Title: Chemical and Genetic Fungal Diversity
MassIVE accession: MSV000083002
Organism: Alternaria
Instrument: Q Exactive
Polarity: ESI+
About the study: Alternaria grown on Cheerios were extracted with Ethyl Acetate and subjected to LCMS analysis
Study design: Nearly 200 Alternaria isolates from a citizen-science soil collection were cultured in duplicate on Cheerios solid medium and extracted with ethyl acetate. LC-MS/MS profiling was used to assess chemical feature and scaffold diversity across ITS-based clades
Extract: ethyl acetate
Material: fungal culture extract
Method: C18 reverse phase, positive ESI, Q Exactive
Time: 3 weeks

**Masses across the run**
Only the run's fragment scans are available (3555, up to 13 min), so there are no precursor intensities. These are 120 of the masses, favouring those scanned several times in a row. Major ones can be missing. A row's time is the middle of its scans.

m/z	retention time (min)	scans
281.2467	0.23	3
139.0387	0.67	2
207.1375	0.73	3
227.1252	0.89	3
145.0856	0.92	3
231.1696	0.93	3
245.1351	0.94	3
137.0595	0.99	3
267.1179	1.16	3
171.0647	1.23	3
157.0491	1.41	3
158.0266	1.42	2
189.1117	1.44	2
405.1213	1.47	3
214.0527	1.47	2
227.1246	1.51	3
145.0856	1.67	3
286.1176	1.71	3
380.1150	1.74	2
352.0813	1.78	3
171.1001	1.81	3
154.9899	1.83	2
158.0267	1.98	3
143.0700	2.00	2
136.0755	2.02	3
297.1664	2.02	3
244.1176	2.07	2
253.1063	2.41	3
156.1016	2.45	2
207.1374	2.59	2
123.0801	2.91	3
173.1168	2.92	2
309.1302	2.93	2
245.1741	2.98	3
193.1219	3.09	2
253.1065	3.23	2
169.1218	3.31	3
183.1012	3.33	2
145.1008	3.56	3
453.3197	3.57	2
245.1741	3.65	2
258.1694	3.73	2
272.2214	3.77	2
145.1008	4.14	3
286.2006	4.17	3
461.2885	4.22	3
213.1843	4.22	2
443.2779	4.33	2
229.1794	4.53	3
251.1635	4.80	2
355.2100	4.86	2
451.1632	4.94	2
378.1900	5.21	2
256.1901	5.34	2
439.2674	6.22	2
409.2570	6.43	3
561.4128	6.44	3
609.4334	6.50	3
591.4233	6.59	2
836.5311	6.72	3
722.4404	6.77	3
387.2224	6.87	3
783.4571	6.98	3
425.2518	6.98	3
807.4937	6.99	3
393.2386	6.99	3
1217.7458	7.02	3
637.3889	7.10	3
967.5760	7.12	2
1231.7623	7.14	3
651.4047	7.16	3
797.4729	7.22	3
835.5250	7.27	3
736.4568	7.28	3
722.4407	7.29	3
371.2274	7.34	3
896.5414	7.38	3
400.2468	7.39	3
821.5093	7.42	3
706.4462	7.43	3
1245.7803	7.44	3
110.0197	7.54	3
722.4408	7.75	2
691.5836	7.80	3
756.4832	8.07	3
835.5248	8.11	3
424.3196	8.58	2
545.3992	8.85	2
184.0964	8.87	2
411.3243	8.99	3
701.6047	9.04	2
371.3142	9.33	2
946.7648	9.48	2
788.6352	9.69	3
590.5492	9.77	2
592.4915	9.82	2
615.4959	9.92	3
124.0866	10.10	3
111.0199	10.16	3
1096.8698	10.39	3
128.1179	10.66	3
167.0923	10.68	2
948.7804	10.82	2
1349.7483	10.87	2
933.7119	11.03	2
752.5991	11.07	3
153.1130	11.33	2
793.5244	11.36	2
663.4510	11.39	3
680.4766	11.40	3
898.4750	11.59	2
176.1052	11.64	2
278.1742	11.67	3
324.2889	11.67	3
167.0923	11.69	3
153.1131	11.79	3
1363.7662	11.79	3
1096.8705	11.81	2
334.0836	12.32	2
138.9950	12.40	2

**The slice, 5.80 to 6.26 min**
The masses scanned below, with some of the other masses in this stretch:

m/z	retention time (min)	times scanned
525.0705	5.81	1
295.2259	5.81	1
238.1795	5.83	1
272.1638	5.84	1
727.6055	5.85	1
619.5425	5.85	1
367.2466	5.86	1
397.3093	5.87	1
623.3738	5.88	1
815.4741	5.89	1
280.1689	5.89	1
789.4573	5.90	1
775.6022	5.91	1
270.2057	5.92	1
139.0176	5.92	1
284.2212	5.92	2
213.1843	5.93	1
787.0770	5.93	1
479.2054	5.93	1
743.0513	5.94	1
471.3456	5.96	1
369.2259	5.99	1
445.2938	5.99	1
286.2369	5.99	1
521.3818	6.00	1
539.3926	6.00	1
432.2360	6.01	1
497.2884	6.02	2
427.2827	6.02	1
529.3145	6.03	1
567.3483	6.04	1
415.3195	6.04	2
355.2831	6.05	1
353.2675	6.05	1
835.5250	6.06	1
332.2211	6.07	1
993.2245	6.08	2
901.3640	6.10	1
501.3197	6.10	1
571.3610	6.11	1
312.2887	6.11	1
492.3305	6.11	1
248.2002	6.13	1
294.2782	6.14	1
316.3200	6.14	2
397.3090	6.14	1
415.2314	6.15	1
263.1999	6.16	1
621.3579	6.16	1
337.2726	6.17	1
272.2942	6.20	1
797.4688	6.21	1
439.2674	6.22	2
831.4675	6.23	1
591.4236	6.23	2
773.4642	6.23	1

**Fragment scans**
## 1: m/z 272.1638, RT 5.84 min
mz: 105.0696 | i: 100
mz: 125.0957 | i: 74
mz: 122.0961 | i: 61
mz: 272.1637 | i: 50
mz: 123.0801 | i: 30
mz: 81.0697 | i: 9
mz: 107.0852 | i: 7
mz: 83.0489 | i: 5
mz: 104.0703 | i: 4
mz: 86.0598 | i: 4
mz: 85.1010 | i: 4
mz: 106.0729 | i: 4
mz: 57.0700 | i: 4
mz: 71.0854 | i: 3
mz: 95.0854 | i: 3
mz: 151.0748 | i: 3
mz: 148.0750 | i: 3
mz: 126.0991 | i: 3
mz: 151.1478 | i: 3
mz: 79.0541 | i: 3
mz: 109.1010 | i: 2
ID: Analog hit: FA 9:2;O amide of phenethylamine | [M+H-H2O]+ | delta +15.9949 | +O. That gives C17H22NO2+. Probably an extra oxygen (hydroxylated or oxidized form); the site is not known. The link is tentative.
Peaks:
m/z 272.1637 precursor
m/z 151.0748 C9H11O2+ (C8H11N lost)
m/z 148.0750 C9H10NO+ (C8H12O lost)
m/z 125.0957 C8H13O+ (C9H9NO lost)
m/z 123.0801 C8H11O+ (C9H11NO lost)
m/z 122.0961 C8H12N+ (C9H10O2 lost)
m/z 109.1010 C8H13+ (C9H9NO2 lost)
m/z 107.0852 C8H11+ (C9H11NO2 lost)
m/z 105.0696 C8H9+ (C9H13NO2 lost)
m/z 83.0489 C5H7O+ (C12H15NO lost)
m/z 81.0697 C6H9+ (C11H13NO2 lost)
m/z 79.0541 C6H7+ (C11H15NO2 lost)

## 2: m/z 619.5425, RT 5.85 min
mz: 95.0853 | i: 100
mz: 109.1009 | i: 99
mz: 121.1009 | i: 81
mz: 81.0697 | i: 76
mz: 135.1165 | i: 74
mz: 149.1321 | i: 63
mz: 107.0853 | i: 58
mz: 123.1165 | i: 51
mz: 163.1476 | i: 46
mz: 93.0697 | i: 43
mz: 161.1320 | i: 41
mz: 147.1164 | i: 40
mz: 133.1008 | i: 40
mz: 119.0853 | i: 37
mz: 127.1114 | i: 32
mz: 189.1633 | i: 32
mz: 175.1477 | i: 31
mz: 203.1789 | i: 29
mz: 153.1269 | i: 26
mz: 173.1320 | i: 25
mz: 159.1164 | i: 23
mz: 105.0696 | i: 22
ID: The ion is best explained as C43H71O2+.
Peaks:
m/z 203.1789 C15H23+
m/z 189.1633 C14H21+
m/z 175.1477 C13H19+
m/z 173.1320 C13H17+
m/z 163.1476 C12H19+
m/z 161.1320 C12H17+
m/z 159.1164 C12H15+
m/z 153.1269 C10H17O+
m/z 149.1321 C11H17+
m/z 147.1164 C11H15+
m/z 135.1165 C10H15+
m/z 133.1008 C10H13+
m/z 127.1114 C8H15O+
m/z 123.1165 C9H15+
m/z 119.0853 C9H11+
m/z 109.1009 C8H13+
m/z 107.0853 C8H11+
m/z 105.0696 C8H9+
m/z 95.0853 C7H11+
m/z 93.0697 C7H9+
m/z 81.0697 C6H9+

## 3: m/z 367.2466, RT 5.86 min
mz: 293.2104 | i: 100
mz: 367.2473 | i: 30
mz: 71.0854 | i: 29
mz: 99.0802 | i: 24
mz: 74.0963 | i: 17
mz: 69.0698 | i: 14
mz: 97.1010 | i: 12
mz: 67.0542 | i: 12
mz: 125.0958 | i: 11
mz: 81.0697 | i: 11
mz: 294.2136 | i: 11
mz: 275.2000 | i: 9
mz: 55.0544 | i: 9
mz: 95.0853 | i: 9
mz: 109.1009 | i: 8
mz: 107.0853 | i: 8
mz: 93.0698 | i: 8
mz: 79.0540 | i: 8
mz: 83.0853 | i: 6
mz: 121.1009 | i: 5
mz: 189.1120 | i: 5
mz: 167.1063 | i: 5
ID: Composition C21H35O5+; not identified further.
Peaks:
m/z 367.2473 precursor
m/z 293.2104 C18H29O3+ (C3H6O2 lost)
m/z 275.2000 C18H27O2+ (C3H8O3 lost)
m/z 189.1120 C9H17O4+ (C12H18O lost)
m/z 167.1063 C10H15O2+
m/z 125.0958 C8H13O+
m/z 109.1009 C8H13+
m/z 107.0853 C8H11+
m/z 99.0802 C6H11O+
m/z 97.1010 C7H13+
m/z 95.0853 C7H11+
m/z 93.0698 C7H9+
m/z 83.0853 C6H11+
m/z 81.0697 C6H9+
m/z 79.0540 C6H7+
m/z 71.0854 C5H11+
m/z 69.0698 C5H9+
m/z 67.0542 C5H7+
m/z 55.0544 C4H7+

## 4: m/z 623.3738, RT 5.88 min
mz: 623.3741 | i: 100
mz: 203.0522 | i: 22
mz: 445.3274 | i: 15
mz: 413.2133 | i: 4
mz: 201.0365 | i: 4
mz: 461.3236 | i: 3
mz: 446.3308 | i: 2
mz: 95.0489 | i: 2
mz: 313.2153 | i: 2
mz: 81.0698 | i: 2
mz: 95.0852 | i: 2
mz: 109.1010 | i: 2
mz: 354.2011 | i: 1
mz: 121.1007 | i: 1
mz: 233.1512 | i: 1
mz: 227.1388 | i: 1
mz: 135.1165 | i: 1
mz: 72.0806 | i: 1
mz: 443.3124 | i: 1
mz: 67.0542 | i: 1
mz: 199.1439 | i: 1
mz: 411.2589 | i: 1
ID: Ion formula probably C32H56NaO10+.
Peaks:
m/z 623.3741 precursor
m/z 461.3236 C26H46NaO5+ (C6H10O5 lost)
m/z 445.3274 C26H46NaO4+ (C6H10O6 lost)
m/z 443.3124 C26H44NaO4+ (C6H12O6 lost)
m/z 413.2133 C19H34NaO8+
m/z 411.2589 C19H39O9+
m/z 313.2153 C21H29O2+
m/z 233.1512 C13H22NaO2+
m/z 203.0522 C6H12NaO6+
m/z 201.0365 C6H10NaO6+
m/z 135.1165 C10H15+
m/z 109.1010 C8H13+
m/z 95.0852 C7H11+
m/z 95.0489 C6H7O+
m/z 81.0698 C6H9+
m/z 67.0542 C5H7+

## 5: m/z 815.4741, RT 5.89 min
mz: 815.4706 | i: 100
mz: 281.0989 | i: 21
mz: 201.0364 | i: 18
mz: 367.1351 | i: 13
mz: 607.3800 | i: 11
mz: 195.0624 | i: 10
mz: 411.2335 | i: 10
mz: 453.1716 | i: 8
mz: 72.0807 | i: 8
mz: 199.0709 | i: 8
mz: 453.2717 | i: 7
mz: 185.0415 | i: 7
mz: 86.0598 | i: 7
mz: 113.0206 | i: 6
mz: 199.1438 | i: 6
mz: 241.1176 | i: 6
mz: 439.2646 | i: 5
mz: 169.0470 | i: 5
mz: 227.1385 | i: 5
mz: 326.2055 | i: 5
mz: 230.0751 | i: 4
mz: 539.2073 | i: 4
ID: By mass alone: 86.0598 C4H8NO+, 72.0807 C4H10N+.

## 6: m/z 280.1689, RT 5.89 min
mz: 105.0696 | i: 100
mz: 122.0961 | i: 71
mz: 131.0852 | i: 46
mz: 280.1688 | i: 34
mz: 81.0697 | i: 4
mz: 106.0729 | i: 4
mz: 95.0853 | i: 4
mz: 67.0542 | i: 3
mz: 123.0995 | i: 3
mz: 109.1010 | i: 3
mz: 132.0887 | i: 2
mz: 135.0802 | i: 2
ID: Ion C19H22NO+, likely [M+H]+ of C19H21NO; structure open.
Candidates for C19H21NO [M+H]+, with the chance of each:
2-(2,3-dihydro-1H-inden-5-yl)-N-(2-phenylethyl)acetamide, O=C(Cc1ccc2c(c1)CCC2)NCCc1ccccc1: 0.13
something else: 0.87
Peaks:
m/z 280.1688 precursor
m/z 131.0852 C10H11+ (C9H11NO lost)
m/z 122.0961 C8H12N+ (C11H10O lost)
m/z 105.0696 C8H9+ (C11H13NO lost)
m/z 81.0697 C6H9+ (C13H13NO lost)

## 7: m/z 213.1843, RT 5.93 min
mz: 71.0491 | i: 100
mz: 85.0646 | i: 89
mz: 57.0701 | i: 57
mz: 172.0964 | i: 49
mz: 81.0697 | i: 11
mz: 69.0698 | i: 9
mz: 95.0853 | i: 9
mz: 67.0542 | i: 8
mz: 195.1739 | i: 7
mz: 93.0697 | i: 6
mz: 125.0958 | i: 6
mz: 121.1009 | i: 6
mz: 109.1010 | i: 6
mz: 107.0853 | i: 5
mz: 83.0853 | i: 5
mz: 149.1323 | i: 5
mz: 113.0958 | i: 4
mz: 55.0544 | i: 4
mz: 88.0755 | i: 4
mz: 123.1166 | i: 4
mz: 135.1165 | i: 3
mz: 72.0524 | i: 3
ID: Ion C13H25O2+, likely [M+H]+ of C13H24O2; structure open.
Candidates for C13H24O2 [M+H]+, with the chance of each:
CCCCC(=O)CCCCCCC(C)=O (in silico): 0.07
something else: 0.93
Peaks:
m/z 195.1739 C13H23O+ (H2O lost)
m/z 149.1323 C11H17+
m/z 125.0958 C8H13O+ (C5H12O lost)
m/z 113.0958 C7H13O+ (C6H12O lost)
m/z 109.1010 C8H13+ (C5H12O2 lost)
m/z 107.0853 C8H11+
m/z 95.0853 C7H11+ (C6H14O2 lost)
m/z 93.0697 C7H9+
m/z 85.0646 C5H9O+ (C8H16O lost)
m/z 83.0853 C6H11+ (C7H14O2 lost)
m/z 81.0697 C6H9+ (C7H16O2 lost)
m/z 71.0491 C4H7O+ (C9H18O lost)
m/z 69.0698 C5H9+ (C8H16O2 lost)
m/z 67.0542 C5H7+ (C8H18O2 lost)
m/z 57.0701 C4H9+ (C9H16O2 lost)

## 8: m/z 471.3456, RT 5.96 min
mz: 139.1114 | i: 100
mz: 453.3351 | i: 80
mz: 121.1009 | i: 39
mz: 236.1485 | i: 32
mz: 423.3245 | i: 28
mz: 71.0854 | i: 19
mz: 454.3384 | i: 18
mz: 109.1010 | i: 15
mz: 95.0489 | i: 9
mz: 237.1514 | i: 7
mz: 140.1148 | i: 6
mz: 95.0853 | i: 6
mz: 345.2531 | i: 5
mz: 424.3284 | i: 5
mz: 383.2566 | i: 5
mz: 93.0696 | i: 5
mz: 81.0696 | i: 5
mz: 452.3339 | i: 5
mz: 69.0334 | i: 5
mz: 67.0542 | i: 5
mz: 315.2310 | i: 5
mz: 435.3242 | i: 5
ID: Composition C30H47O4+; not identified further.
Peaks:
m/z 453.3351 C30H45O3+ (H2O lost)
m/z 435.3242 C30H43O2+ (2 H2O lost)
m/z 423.3245 C29H43O2+ (CH4O2 lost)
m/z 383.2566 C25H35O3+ (C5H12O lost)
m/z 315.2310 C21H31O2+ (C9H16O2 lost)
m/z 139.1114 C9H15O+
m/z 109.1010 C8H13+
m/z 95.0853 C7H11+
m/z 95.0489 C6H7O+
m/z 93.0696 C7H9+
m/z 81.0696 C6H9+
m/z 71.0854 C5H11+
m/z 69.0334 C4H5O+
m/z 67.0542 C5H7+

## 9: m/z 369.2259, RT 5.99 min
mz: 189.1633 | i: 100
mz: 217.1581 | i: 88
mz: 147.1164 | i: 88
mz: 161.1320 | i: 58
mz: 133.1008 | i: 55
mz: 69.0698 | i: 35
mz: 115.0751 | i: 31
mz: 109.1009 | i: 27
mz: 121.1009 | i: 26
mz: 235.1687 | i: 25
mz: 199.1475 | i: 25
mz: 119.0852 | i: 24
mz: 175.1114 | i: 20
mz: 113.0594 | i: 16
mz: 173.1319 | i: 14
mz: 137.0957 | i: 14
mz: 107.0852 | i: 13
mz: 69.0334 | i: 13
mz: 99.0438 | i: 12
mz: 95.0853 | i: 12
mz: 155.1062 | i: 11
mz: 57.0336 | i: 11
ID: Ion C20H33O6+, likely [M+H]+ of C20H32O6; structure open.
Peaks:
m/z 235.1687 C15H23O2+ (C5H10O4 lost)
m/z 217.1581 C15H21O+ (C5H12O5 lost)
m/z 199.1475 C15H19+
m/z 189.1633 C14H21+ (C6H12O6 lost)
m/z 175.1114 C12H15O+ (C8H18O5 lost)
m/z 173.1319 C13H17+ (C7H16O6 lost)
m/z 161.1320 C12H17+
m/z 155.1062 C9H15O2+
m/z 147.1164 C11H15+
m/z 137.0957 C9H13O+
m/z 133.1008 C10H13+
m/z 119.0852 C9H11+
m/z 115.0751 C6H11O2+
m/z 113.0594 C6H9O2+
m/z 109.1009 C8H13+
m/z 107.0852 C8H11+
m/z 99.0438 C5H7O2+
m/z 95.0853 C7H11+
m/z 69.0698 C5H9+
m/z 69.0334 C4H5O+
m/z 57.0336 C3H5O+

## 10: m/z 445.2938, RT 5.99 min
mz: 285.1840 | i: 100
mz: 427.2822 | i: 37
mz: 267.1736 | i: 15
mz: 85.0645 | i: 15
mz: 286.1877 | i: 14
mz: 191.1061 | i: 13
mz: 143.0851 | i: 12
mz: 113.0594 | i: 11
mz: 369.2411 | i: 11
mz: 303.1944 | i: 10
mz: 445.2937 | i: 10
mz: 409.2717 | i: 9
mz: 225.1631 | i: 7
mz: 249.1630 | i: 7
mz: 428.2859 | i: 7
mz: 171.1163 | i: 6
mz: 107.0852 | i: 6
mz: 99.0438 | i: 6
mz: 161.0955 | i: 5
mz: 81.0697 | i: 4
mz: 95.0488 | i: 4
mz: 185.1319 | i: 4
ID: Composition C27H41O5+; not identified further.
Peaks:
m/z 445.2937 precursor
m/z 427.2822 C27H39O4+ (H2O lost)
m/z 409.2717 C27H37O3+ (2 H2O lost)
m/z 369.2411 C24H33O3+ (C3H8O2 lost)
m/z 303.1944 C19H27O3+ (C8H14O2 lost)
m/z 285.1840 C19H25O2+ (C8H16O3 lost)
m/z 267.1736 C19H23O+ (C8H18O4 lost)
m/z 225.1631 C17H21+
m/z 191.1061 C12H15O2+
m/z 185.1319 C14H17+
m/z 171.1163 C13H15+
m/z 161.0955 C11H13O+
m/z 143.0851 C11H11+
m/z 113.0594 C6H9O2+
m/z 107.0852 C8H11+
m/z 99.0438 C5H7O2+
m/z 95.0488 C6H7O+
m/z 85.0645 C5H9O+
m/z 81.0697 C6H9+

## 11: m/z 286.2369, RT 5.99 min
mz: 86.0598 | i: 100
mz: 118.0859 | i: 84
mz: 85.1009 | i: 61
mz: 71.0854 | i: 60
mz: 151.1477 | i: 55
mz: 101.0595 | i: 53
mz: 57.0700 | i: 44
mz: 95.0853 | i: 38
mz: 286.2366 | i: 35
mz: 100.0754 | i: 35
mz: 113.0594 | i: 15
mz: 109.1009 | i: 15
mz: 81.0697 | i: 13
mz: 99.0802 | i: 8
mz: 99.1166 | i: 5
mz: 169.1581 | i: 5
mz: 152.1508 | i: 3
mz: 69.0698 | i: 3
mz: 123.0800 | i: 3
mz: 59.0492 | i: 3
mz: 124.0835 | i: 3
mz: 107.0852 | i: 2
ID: Level 3: related to the [M+H]+ ion of Val-C9:0, CCCCCCCCC(=O)NC(C(=O)O)C(C)C, with +C2H4 (+28.0313 Da). So [M+H]+ of C16H31NO3. The formula is firmer than the structure.
Peaks:
m/z 286.2366 precursor
m/z 169.1581 C11H21O+ (C5H11NO2 lost)
m/z 151.1477 C11H19+ (C5H13NO3 lost)
m/z 118.0859 C5H12NO2+ (C11H20O lost)
m/z 109.1009 C8H13+ (C8H19NO3 lost)
m/z 101.0595 C5H9O2+ (C11H23NO lost)
m/z 100.0754 C5H10NO+ (C11H22O2 lost)
m/z 99.1166 C7H15+ (C9H17NO3 lost)
m/z 95.0853 C7H11+ (C9H21NO3 lost)
m/z 86.0598 C4H8NO+
m/z 85.1009 C6H13+
m/z 81.0697 C6H9+
m/z 71.0854 C5H11+
m/z 59.0492 C3H7O+
m/z 57.0700 C4H9+

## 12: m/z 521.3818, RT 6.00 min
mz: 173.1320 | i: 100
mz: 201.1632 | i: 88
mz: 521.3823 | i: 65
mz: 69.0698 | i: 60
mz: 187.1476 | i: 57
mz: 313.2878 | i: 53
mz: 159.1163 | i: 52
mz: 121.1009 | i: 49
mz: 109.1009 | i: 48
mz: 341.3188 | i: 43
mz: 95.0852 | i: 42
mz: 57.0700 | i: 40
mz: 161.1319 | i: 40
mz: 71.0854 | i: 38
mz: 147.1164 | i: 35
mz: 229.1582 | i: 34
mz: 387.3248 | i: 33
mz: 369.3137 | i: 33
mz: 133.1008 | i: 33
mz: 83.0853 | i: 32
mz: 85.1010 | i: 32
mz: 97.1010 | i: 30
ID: Ion C31H53O6+, likely [M+H]+ of C31H52O6; structure open.
Peaks:
m/z 521.3823 precursor
m/z 387.3248 C26H43O2+ (C5H10O4 lost)
m/z 369.3137 C26H41O+ (C5H12O5 lost)
m/z 341.3188 C25H41+ (C6H12O6 lost)
m/z 313.2878 C23H37+
m/z 229.1582 C16H21O+
m/z 201.1632 C15H21+
m/z 187.1476 C14H19+
m/z 173.1320 C13H17+
m/z 161.1319 C12H17+
m/z 159.1163 C12H15+
m/z 147.1164 C11H15+
m/z 133.1008 C10H13+
m/z 109.1009 C8H13+
m/z 97.1010 C7H13+
m/z 95.0852 C7H11+
m/z 85.1010 C6H13+
m/z 83.0853 C6H11+
m/z 71.0854 C5H11+
m/z 69.0698 C5H9+
m/z 57.0700 C4H9+

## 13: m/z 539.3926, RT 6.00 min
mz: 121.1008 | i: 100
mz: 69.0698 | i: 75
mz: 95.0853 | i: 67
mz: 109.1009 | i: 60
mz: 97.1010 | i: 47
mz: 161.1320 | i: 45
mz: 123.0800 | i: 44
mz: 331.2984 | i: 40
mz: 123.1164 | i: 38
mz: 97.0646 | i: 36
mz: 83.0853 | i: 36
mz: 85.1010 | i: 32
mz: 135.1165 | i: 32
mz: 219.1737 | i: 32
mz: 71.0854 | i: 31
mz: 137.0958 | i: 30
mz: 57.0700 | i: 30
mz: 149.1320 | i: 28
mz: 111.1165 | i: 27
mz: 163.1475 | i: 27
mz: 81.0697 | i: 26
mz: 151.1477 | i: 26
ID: Ion formula probably C31H55O7+.
Peaks:
m/z 331.2984 C23H39O+
m/z 219.1737 C15H23O+
m/z 163.1475 C12H19+
m/z 161.1320 C12H17+
m/z 151.1477 C11H19+
m/z 149.1320 C11H17+
m/z 137.0958 C9H13O+
m/z 135.1165 C10H15+
m/z 123.1164 C9H15+
m/z 123.0800 C8H11O+
m/z 111.1165 C8H15+
m/z 109.1009 C8H13+
m/z 97.1010 C7H13+
m/z 97.0646 C6H9O+
m/z 95.0853 C7H11+
m/z 85.1010 C6H13+
m/z 83.0853 C6H11+
m/z 81.0697 C6H9+
m/z 71.0854 C5H11+
m/z 69.0698 C5H9+
m/z 57.0700 C4H9+

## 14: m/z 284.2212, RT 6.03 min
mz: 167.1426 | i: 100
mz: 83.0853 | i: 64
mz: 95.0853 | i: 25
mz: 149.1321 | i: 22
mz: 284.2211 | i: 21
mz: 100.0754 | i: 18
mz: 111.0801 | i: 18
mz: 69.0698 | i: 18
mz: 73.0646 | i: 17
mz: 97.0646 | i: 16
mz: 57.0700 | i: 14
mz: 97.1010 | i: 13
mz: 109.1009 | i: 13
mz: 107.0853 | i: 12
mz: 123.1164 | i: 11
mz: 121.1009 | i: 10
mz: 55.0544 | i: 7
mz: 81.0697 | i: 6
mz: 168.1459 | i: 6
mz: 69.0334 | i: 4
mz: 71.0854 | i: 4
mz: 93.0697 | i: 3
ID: Composition C16H30NO3+; not identified further.
Peaks:
m/z 284.2211 precursor
m/z 167.1426 C11H19O+ (C5H11NO2 lost)
m/z 149.1321 C11H17+ (C5H13NO3 lost)
m/z 123.1164 C9H15+ (C7H15NO3 lost)
m/z 111.0801 C7H11O+ (C9H19NO2 lost)
m/z 109.1009 C8H13+ (C8H17NO3 lost)
m/z 107.0853 C8H11+ (C8H19NO3 lost)
m/z 100.0754 C5H10NO+ (C11H20O2 lost)
m/z 97.1010 C7H13+ (C9H17NO3 lost)
m/z 97.0646 C6H9O+ (C10H21NO2 lost)
m/z 95.0853 C7H11+ (C9H19NO3 lost)
m/z 83.0853 C6H11+
m/z 81.0697 C6H9+
m/z 73.0646 C4H9O+
m/z 69.0698 C5H9+
m/z 69.0334 C4H5O+
m/z 57.0700 C4H9+
m/z 55.0544 C4H7+

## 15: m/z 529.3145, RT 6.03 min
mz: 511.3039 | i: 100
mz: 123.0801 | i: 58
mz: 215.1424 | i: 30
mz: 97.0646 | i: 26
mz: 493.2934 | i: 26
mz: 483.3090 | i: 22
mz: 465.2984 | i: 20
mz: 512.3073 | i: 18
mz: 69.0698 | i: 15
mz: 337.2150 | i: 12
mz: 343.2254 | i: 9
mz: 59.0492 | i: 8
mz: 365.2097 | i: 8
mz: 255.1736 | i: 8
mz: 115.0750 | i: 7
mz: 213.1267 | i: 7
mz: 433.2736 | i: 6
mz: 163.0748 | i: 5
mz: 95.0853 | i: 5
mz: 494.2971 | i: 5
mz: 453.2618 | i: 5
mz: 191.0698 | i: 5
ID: Composition C31H45O7+; not identified further.
Peaks:
m/z 511.3039 C31H43O6+ (H2O lost)
m/z 493.2934 C31H41O5+ (2 H2O lost)
m/z 483.3090 C30H43O5+ (CH2O2 lost)
m/z 465.2984 C30H41O4+ (CH2O2 + H2O lost)
m/z 453.2618 C28H37O5+ (C3H8O2 lost)
m/z 433.2736 C29H37O3+
m/z 365.2097 C24H29O3+ (C7H16O4 lost)
m/z 343.2254 C22H31O3+ (C9H14O4 lost)
m/z 337.2150 C23H29O2+ (C8H16O5 lost)
m/z 255.1736 C18H23O+
m/z 215.1424 C15H19O+
m/z 213.1267 C15H17O+
m/z 191.0698 C11H11O3+
m/z 163.0748 C10H11O2+
m/z 123.0801 C8H11O+
m/z 115.0750 C6H11O2+
m/z 97.0646 C6H9O+
m/z 95.0853 C7H11+
m/z 69.0698 C5H9+
m/z 59.0492 C3H7O+

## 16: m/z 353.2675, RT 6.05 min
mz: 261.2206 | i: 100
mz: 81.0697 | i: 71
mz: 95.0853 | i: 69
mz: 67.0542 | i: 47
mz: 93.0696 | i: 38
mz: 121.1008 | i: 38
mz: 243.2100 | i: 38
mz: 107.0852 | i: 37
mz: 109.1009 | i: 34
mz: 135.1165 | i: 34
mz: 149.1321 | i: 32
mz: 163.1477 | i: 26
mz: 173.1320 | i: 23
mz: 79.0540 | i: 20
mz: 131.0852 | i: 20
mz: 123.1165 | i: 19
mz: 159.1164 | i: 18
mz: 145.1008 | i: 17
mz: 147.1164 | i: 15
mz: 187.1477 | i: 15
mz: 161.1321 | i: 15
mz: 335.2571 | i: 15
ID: [M+H]+ of MG 18:3, C21H36O4.
Peaks:
m/z 335.2571 C21H35O3+ (H2O lost)
m/z 261.2206 C18H29O+ (C3H8O3 lost)
m/z 243.2100 C18H27+
m/z 187.1477 C14H19+
m/z 173.1320 C13H17+
m/z 163.1477 C12H19+ (C9H18O4 lost)
m/z 161.1321 C12H17+ (C9H20O4 lost)
m/z 159.1164 C12H15+
m/z 149.1321 C11H17+
m/z 147.1164 C11H15+
m/z 145.1008 C11H13+
m/z 135.1165 C10H15+
m/z 131.0852 C10H11+
m/z 123.1165 C9H15+
m/z 109.1009 C8H13+
m/z 107.0852 C8H11+
m/z 95.0853 C7H11+
m/z 93.0696 C7H9+
m/z 81.0697 C6H9+
m/z 79.0540 C6H7+
m/z 67.0542 C5H7+

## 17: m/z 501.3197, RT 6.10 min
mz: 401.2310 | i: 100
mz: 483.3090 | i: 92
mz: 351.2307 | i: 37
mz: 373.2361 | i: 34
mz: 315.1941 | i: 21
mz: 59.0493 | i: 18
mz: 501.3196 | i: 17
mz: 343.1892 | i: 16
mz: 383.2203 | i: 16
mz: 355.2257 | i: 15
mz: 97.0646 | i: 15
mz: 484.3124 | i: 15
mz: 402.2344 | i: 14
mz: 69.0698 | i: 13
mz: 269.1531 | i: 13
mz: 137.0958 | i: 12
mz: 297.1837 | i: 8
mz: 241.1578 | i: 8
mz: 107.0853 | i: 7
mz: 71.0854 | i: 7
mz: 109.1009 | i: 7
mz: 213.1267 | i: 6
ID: Composition C30H45O6+; not identified further.
Peaks:
m/z 501.3196 precursor
m/z 483.3090 C30H43O5+ (H2O lost)
m/z 401.2310 C24H33O5+ (C6H12O lost)
m/z 383.2203 C24H31O4+ (C6H14O2 lost)
m/z 373.2361 C23H33O4+ (C7H12O2 lost)
m/z 355.2257 C23H31O3+ (C7H14O3 lost)
m/z 351.2307 C24H31O2+ (C6H14O4 lost)
m/z 343.1892 C21H27O4+ (C9H18O2 lost)
m/z 315.1941 C20H27O3+ (C10H18O3 lost)
m/z 297.1837 C20H25O2+
m/z 269.1531 C18H21O2+
m/z 241.1578 C17H21O+
m/z 213.1267 C15H17O+
m/z 137.0958 C9H13O+
m/z 109.1009 C8H13+
m/z 107.0853 C8H11+
m/z 97.0646 C6H9O+
m/z 71.0854 C5H11+
m/z 69.0698 C5H9+
m/z 59.0493 C3H7O+

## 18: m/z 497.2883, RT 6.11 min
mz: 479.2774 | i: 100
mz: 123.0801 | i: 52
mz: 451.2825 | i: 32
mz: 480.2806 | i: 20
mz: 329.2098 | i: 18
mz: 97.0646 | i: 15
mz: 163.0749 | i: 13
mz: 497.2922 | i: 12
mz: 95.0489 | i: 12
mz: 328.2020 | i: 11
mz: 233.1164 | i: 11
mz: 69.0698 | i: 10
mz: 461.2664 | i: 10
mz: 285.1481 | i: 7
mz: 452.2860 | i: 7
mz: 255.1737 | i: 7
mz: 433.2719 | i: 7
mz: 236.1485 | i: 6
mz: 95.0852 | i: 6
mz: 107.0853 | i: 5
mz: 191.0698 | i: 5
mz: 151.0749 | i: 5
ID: Composition C30H41O6+; not identified further.
Peaks:
m/z 497.2922 precursor
m/z 479.2774 C30H39O5+ (H2O lost)
m/z 461.2664 C30H37O4+ (2 H2O lost)
m/z 451.2825 C29H39O4+ (CH2O2 lost)
m/z 433.2719 C29H37O3+ (CH2O2 + H2O lost)
m/z 329.2098 C21H29O3+ (C9H12O3 lost)
m/z 328.2020 C21H28O3+•
m/z 285.1481 C18H21O3+
m/z 255.1737 C18H23O+
m/z 233.1164 C14H17O3+
m/z 191.0698 C11H11O3+
m/z 163.0749 C10H11O2+
m/z 151.0749 C9H11O2+
m/z 123.0801 C8H11O+
m/z 107.0853 C8H11+
m/z 97.0646 C6H9O+
m/z 95.0852 C7H11+
m/z 95.0489 C6H7O+
m/z 69.0698 C5H9+

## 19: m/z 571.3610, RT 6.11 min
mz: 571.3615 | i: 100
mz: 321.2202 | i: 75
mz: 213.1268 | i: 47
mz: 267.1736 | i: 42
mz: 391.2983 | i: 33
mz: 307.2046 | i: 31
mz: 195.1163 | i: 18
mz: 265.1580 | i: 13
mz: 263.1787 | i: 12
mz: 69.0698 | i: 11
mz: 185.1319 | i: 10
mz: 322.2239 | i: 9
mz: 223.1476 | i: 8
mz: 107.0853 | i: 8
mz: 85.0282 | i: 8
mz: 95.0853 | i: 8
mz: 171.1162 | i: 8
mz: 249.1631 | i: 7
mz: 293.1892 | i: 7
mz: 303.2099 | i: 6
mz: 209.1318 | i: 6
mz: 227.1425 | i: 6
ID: Ion formula probably C34H51O7+.
Peaks:
m/z 571.3615 precursor
m/z 391.2983 C28H39O+ (C6H12O6 lost)
m/z 321.2202 C23H29O+
m/z 307.2046 C22H27O+
m/z 303.2099 C23H27+
m/z 293.1892 C21H25O+
m/z 267.1736 C19H23O+
m/z 265.1580 C19H21O+
m/z 263.1787 C20H23+
m/z 249.1631 C19H21+
m/z 227.1425 C16H19O+
m/z 223.1476 C17H19+
m/z 213.1268 C15H17O+
m/z 209.1318 C16H17+
m/z 195.1163 C15H15+
m/z 185.1319 C14H17+
m/z 171.1162 C13H15+
m/z 107.0853 C8H11+
m/z 95.0853 C7H11+
m/z 85.0282 C4H5O2+
m/z 69.0698 C5H9+

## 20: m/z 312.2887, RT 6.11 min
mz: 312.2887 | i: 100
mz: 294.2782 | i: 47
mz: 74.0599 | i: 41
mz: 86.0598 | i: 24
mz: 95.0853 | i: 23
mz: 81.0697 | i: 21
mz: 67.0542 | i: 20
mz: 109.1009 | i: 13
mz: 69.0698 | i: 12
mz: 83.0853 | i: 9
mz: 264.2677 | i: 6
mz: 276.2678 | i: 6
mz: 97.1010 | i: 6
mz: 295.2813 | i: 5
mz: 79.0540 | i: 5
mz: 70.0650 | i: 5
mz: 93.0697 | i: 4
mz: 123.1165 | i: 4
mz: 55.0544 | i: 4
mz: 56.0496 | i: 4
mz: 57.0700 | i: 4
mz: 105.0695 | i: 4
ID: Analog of SPB 17:1;O2; mass difference +26.0157, +C2H2. Likely C19H37NO2, observed as [M+H]+. The link is tentative.
Peaks:
m/z 312.2887 precursor
m/z 294.2782 C19H36NO+ (H2O lost)
m/z 276.2678 C19H34N+ (2 H2O lost)
m/z 264.2677 C18H34N+ (CH4O2 lost)
m/z 123.1165 C9H15+ (C10H23NO2 lost)
m/z 109.1009 C8H13+
m/z 105.0695 C8H9+
m/z 97.1010 C7H13+
m/z 95.0853 C7H11+
m/z 93.0697 C7H9+
m/z 86.0598 C4H8NO+
m/z 83.0853 C6H11+
m/z 81.0697 C6H9+
m/z 79.0540 C6H7+
m/z 74.0599 C3H8NO+
m/z 70.0650 C4H8N+
m/z 69.0698 C5H9+
m/z 67.0542 C5H7+
m/z 57.0700 C4H9+
m/z 56.0496 C3H6N+
m/z 55.0544 C4H7+

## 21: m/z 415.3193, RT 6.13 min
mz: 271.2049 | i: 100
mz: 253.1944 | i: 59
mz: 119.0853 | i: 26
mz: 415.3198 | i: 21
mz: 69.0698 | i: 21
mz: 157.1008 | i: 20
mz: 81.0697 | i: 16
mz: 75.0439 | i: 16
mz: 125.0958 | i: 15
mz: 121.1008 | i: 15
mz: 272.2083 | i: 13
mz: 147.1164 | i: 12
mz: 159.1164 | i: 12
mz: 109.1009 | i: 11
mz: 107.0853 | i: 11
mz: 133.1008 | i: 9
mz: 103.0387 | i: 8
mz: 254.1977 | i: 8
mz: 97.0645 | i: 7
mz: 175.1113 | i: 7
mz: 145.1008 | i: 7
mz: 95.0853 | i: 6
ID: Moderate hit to diosgenin, CC1CCC2(OC1)OC1CC3C4CC=C5CC(O)CCC5(C)C4CCC3(C)C1C2C; C27H42O3 as [M+H]+. The formula is firmer than the structure.
Peaks:
m/z 415.3198 precursor
m/z 271.2049 C19H27O+ (C8H16O2 lost)
m/z 253.1944 C19H25+ (C8H18O3 lost)
m/z 175.1113 C12H15O+
m/z 159.1164 C12H15+
m/z 157.1008 C12H13+
m/z 147.1164 C11H15+
m/z 145.1008 C11H13+
m/z 133.1008 C10H13+
m/z 119.0853 C9H11+
m/z 109.1009 C8H13+
m/z 107.0853 C8H11+
m/z 95.0853 C7H11+
m/z 81.0697 C6H9+

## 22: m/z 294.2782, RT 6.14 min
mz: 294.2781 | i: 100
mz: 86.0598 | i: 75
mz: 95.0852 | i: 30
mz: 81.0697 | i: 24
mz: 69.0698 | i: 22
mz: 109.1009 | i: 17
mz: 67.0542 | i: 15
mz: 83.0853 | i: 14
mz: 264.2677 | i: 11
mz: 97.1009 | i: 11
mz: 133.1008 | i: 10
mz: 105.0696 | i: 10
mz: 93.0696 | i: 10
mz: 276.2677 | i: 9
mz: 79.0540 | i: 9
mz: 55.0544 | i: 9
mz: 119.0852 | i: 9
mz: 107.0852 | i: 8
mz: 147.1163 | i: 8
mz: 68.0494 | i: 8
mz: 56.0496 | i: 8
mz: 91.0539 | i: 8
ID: Elutes with scan 20, and the two masses fit one molecule, C19H37NO2, as [M+H]+ there and [M+H-H2O]+ here. That would make the ion C19H36NO+.
Peaks:
m/z 294.2781 precursor
m/z 276.2677 C19H34N+ (H2O lost)
m/z 264.2677 C18H34N+ (CH2O lost)
m/z 147.1163 C11H15+
m/z 133.1008 C10H13+
m/z 119.0852 C9H11+
m/z 109.1009 C8H13+ (C11H23NO lost)
m/z 107.0852 C8H11+ (C11H25NO lost)
m/z 105.0696 C8H9+
m/z 97.1009 C7H13+ (C12H23NO lost)
m/z 95.0852 C7H11+ (C12H25NO lost)
m/z 93.0696 C7H9+
m/z 91.0539 C7H7+
m/z 86.0598 C4H8NO+
m/z 83.0853 C6H11+
m/z 81.0697 C6H9+
m/z 79.0540 C6H7+
m/z 69.0698 C5H9+
m/z 68.0494 C4H6N+
m/z 67.0542 C5H7+
m/z 56.0496 C3H6N+
m/z 55.0544 C4H7+

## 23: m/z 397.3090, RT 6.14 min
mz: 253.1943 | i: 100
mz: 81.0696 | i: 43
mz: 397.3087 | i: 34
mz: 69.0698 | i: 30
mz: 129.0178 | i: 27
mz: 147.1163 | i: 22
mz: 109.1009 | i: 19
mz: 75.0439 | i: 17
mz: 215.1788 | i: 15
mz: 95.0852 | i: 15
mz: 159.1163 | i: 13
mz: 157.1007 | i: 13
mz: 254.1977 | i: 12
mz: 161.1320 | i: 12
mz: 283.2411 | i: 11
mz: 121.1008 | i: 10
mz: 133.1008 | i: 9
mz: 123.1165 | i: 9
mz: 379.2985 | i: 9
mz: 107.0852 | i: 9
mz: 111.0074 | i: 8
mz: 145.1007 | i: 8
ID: Composition C27H41O2+; not identified further.
Peaks:
m/z 397.3087 precursor
m/z 379.2985 C27H39O+ (H2O lost)
m/z 283.2411 C21H31+ (C6H10O2 lost)
m/z 253.1943 C19H25+ (C8H16O2 lost)
m/z 215.1788 C16H23+ (C11H18O2 lost)
m/z 161.1320 C12H17+
m/z 159.1163 C12H15+
m/z 157.1007 C12H13+
m/z 147.1163 C11H15+
m/z 145.1007 C11H13+
m/z 133.1008 C10H13+
m/z 123.1165 C9H15+
m/z 109.1009 C8H13+
m/z 107.0852 C8H11+
m/z 95.0852 C7H11+
m/z 81.0696 C6H9+
m/z 75.0439 C3H7O2+
m/z 69.0698 C5H9+

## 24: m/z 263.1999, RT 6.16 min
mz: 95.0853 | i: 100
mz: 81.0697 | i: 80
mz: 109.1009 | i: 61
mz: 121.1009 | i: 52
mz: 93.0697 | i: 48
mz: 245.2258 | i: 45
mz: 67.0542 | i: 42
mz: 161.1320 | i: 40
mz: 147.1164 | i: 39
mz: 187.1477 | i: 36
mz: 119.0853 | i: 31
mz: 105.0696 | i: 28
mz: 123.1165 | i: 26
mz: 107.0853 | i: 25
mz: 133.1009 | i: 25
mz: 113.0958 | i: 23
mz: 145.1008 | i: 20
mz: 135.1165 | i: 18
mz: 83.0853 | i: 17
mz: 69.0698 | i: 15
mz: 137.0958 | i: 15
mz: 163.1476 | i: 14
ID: Composition C17H27O2+; not identified further.
Peaks:
m/z 187.1477 C14H19+ (C3H8O2 lost)
m/z 163.1476 C12H19+ (C5H8O2 lost)
m/z 161.1320 C12H17+ (C5H10O2 lost)
m/z 147.1164 C11H15+ (C6H12O2 lost)
m/z 145.1008 C11H13+ (C6H14O2 lost)
m/z 137.0958 C9H13O+ (C8H14O lost)
m/z 135.1165 C10H15+ (C7H12O2 lost)
m/z 133.1009 C10H13+ (C7H14O2 lost)
m/z 123.1165 C9H15+ (C8H12O2 lost)
m/z 119.0853 C9H11+ (C8H16O2 lost)
m/z 113.0958 C7H13O+ (C10H14O lost)
m/z 109.1009 C8H13+ (C9H14O2 lost)
m/z 107.0853 C8H11+ (C9H16O2 lost)
m/z 105.0696 C8H9+ (C9H18O2 lost)
m/z 95.0853 C7H11+ (C10H16O2 lost)
m/z 93.0697 C7H9+ (C10H18O2 lost)
m/z 83.0853 C6H11+ (C11H16O2 lost)
m/z 81.0697 C6H9+ (C11H18O2 lost)
m/z 69.0698 C5H9+ (C12H18O2 lost)
m/z 67.0542 C5H7+ (C12H20O2 lost)

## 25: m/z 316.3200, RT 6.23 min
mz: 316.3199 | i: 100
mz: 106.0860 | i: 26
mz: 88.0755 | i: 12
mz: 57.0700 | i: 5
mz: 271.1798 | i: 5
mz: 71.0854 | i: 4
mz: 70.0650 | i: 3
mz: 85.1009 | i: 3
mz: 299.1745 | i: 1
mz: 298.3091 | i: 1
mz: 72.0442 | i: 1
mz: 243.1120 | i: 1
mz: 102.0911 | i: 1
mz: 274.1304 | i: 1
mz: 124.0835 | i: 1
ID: Composition C19H42NO2+; not identified further.
Peaks:
m/z 316.3199 precursor
m/z 298.3091 C19H40NO+ (H2O lost)
m/z 85.1009 C6H13+
m/z 71.0854 C5H11+
m/z 57.0700 C4H9+

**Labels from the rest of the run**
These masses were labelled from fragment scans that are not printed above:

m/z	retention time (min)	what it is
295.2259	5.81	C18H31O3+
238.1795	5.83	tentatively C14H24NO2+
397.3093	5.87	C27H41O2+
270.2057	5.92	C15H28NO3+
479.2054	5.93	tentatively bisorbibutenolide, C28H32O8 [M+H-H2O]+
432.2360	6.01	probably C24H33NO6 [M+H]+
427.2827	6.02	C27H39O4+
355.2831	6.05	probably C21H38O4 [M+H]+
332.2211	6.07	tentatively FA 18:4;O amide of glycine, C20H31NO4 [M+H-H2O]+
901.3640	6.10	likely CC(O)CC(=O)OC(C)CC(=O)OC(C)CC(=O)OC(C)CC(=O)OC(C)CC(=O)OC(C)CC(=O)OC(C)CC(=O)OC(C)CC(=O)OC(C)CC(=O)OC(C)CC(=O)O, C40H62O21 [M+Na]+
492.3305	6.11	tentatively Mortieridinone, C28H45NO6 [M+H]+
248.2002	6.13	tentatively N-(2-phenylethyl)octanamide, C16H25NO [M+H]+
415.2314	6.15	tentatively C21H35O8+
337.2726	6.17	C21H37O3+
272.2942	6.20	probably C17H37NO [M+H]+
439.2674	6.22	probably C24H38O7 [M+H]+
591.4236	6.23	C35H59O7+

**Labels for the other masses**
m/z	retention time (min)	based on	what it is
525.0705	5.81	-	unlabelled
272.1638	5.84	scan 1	C17H22NO2+
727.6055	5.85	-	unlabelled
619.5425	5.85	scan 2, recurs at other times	C43H71O2+ (perhaps background, or a peak's tail)
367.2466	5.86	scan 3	C21H35O5+
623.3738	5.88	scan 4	tentatively C32H56NaO10+
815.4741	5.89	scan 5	unlabelled
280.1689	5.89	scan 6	probably C19H21NO [M+H]+
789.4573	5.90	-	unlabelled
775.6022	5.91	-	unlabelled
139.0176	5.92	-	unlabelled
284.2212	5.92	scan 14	C16H30NO3+
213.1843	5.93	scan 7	probably C13H24O2 [M+H]+
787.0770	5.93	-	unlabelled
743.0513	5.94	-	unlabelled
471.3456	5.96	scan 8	C30H47O4+
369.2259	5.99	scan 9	probably C20H32O6 [M+H]+
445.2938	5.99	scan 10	C27H41O5+
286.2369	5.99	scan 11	probably C16H31NO3 [M+H]+
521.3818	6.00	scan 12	probably C31H52O6 [M+H]+
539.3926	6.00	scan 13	tentatively C31H55O7+
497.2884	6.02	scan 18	C30H41O6+
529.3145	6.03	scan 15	C31H45O7+
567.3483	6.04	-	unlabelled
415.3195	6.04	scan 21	tentatively diosgenin or an isomer, C27H42O3 [M+H]+
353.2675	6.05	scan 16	MG 18:3, C21H36O4 [M+H]+
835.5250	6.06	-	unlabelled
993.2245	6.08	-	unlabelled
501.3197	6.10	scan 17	C30H45O6+
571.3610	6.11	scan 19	tentatively C34H51O7+
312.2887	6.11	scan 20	probably C19H37NO2 [M+H]+
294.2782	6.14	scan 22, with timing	probably [M+H-H2O]+ of the molecule that gives 312.2887 (C19H37NO2)
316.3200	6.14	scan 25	C19H42NO2+
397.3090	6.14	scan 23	C27H41O2+
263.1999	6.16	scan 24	C17H27O2+
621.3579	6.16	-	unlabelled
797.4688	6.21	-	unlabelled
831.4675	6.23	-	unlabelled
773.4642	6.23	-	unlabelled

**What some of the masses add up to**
- At 6.11 min, 2 masses probably come from one molecule, C19H37NO2: 312.2887 [M+H]+ and 294.2782 [M+H-H2O]+.